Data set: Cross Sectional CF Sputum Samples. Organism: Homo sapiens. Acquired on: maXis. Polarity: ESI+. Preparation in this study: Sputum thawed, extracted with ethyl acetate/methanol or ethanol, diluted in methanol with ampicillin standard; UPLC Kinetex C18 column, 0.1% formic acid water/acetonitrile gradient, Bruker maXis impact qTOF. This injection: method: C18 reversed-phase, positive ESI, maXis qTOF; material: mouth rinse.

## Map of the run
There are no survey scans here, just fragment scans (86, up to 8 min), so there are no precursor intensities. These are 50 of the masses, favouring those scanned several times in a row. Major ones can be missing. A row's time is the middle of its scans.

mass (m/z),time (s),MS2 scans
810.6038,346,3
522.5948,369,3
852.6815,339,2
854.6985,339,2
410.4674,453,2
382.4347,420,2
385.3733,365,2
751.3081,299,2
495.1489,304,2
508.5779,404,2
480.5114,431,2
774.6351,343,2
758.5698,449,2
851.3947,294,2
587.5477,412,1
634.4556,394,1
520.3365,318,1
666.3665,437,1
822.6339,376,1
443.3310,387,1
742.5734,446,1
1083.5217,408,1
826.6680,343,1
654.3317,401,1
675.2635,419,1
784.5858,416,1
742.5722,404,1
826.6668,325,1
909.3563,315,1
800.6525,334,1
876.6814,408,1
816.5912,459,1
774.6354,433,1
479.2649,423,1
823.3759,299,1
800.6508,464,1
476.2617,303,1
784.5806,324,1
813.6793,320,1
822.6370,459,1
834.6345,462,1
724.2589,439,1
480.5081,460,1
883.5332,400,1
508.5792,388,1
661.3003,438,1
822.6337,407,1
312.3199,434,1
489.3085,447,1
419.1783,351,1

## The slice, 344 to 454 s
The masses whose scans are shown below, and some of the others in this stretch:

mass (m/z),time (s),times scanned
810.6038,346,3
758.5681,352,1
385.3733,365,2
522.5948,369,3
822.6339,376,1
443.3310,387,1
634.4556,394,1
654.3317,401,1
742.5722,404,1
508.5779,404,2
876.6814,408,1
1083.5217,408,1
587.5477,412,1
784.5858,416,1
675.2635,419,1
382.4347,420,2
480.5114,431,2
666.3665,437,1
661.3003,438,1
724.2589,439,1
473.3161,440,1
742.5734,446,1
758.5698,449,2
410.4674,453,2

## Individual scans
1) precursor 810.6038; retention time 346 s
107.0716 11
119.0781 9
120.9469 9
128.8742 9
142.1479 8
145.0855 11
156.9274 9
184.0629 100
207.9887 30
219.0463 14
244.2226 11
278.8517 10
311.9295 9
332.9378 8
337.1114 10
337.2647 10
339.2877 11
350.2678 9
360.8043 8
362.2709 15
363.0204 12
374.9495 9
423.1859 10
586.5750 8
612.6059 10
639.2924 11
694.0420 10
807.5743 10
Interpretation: Ion formula probably C46H85NO8P+. This scan alone may not settle the call.

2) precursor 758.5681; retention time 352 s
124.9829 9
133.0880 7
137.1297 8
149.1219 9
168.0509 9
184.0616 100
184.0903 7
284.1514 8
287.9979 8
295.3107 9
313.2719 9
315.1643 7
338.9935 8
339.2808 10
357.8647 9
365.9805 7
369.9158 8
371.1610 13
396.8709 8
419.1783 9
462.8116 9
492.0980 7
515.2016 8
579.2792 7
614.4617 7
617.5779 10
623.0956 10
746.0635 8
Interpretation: Ion formula probably C42H81NO8P+. Estimated probability 0.79. Likely class: Glycerophospholipids.
Fragment ions: 371.1610: C18H28O6P+; 313.2719: C19H37O3+

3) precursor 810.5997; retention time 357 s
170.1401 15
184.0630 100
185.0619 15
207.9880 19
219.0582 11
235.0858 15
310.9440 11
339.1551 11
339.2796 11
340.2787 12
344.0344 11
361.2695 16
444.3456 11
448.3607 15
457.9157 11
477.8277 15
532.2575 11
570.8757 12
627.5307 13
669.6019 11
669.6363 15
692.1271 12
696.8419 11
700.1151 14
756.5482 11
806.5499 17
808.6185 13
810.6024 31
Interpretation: Ion formula probably C46H85NO8P+.

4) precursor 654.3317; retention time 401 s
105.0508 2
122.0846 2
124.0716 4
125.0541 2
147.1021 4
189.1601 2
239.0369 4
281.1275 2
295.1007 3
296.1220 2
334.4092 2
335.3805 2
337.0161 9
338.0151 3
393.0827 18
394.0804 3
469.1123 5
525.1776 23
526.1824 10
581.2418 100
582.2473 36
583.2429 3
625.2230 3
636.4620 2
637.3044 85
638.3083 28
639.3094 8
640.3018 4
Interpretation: Ion formula probably C33H54NO8P2+. The call may need more than this one scan. Estimated probability 0.63.
Chance of each structure for C33H50O8P2 [M+NH4]+: CC(C)(C)c1ccc(OP2(=O)OCC3(CO2)COP(=O)(Oc2ccc(C(C)(C)C)cc2C(C)(C)C)OC3)c(C(C)(C)C)c1 0.30; something else 0.70
Fragment ions: 637.3044: C33H51O8P2+ loss of NH3; 581.2418: C29H43O8P2+ loss of C4H11N; 525.1776: C25H35O8P2+ loss of C8H19N; 337.0161: C18H11O3P2+

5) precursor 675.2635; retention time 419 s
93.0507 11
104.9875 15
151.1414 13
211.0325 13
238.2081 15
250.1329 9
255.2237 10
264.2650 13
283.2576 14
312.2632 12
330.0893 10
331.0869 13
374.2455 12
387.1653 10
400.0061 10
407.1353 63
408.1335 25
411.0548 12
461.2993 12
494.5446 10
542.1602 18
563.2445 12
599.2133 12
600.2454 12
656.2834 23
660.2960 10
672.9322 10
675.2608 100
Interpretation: Ion formula probably C32H44NaO14+. This scan alone may not settle the call.

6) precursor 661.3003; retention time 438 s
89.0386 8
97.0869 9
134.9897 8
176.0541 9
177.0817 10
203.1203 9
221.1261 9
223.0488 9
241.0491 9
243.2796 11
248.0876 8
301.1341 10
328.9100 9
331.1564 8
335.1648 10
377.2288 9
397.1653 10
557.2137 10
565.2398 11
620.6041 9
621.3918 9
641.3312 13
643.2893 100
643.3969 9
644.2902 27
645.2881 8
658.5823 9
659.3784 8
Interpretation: Neutral losses: H2O to 643.2893. Ranked ion formulas (unconfirmed): C33H45N2O12+ 0.14.

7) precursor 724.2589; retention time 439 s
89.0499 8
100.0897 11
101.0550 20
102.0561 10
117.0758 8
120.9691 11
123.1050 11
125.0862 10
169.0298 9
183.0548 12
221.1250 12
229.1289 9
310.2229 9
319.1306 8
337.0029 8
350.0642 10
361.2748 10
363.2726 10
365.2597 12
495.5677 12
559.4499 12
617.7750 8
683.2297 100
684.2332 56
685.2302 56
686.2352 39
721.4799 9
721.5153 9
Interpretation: No confident match or formula.

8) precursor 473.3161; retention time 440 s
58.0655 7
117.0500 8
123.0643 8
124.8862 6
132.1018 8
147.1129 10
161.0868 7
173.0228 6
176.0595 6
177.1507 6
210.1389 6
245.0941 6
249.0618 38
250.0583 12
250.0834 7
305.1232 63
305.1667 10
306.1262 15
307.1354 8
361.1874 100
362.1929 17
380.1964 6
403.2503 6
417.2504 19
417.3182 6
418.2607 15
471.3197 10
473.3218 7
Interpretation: Ion formula probably C31H41N2O2+. Some main peaks are unassigned, so the spectrum may be mixed.

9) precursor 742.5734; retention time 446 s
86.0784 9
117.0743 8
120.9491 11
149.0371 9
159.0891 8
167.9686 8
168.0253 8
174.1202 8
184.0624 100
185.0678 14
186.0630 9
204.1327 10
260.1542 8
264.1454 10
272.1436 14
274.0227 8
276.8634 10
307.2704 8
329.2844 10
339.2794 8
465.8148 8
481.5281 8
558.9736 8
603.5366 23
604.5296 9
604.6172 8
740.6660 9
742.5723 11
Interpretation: Ion formula probably C40H82NNaO7P+. This ion alone may not settle the call. Estimated probability 0.69.
Fragment ions: 742.5723: precursor; 603.5366: C39H71O4+; 329.2844: C23H37O+; 167.9686: C2H3NO6P+

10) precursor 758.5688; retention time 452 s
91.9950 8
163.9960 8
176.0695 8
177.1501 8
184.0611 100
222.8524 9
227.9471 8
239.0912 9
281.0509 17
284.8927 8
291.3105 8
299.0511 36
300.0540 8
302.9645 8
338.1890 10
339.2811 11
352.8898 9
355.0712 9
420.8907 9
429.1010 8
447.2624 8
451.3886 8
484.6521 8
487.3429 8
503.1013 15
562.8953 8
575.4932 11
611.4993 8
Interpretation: Ion formula probably C42H81NO8P+. Estimated probability 0.68.
Fragment ions: 451.3886: C25H56O4P+; 239.0912: C12H15O5+; 176.0695: C10H10NO2+

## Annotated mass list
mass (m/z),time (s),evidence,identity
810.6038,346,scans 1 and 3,tentatively C46H85NO8P+
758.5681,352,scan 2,tentatively C42H81NO8P+
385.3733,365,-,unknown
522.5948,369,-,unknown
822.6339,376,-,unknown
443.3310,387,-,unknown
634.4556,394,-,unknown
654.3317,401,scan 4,tentatively C33H54NO8P2+
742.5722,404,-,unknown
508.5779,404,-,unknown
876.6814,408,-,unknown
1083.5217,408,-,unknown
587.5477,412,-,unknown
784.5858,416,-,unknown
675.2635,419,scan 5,tentatively C32H44NaO14+
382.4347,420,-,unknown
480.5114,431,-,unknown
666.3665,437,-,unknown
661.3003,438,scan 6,unknown
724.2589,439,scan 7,unknown
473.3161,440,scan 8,tentatively C31H41N2O2+ (the spectrum may be mixed)
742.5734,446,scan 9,tentatively C40H82NNaO7P+
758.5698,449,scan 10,tentatively C42H81NO8P+
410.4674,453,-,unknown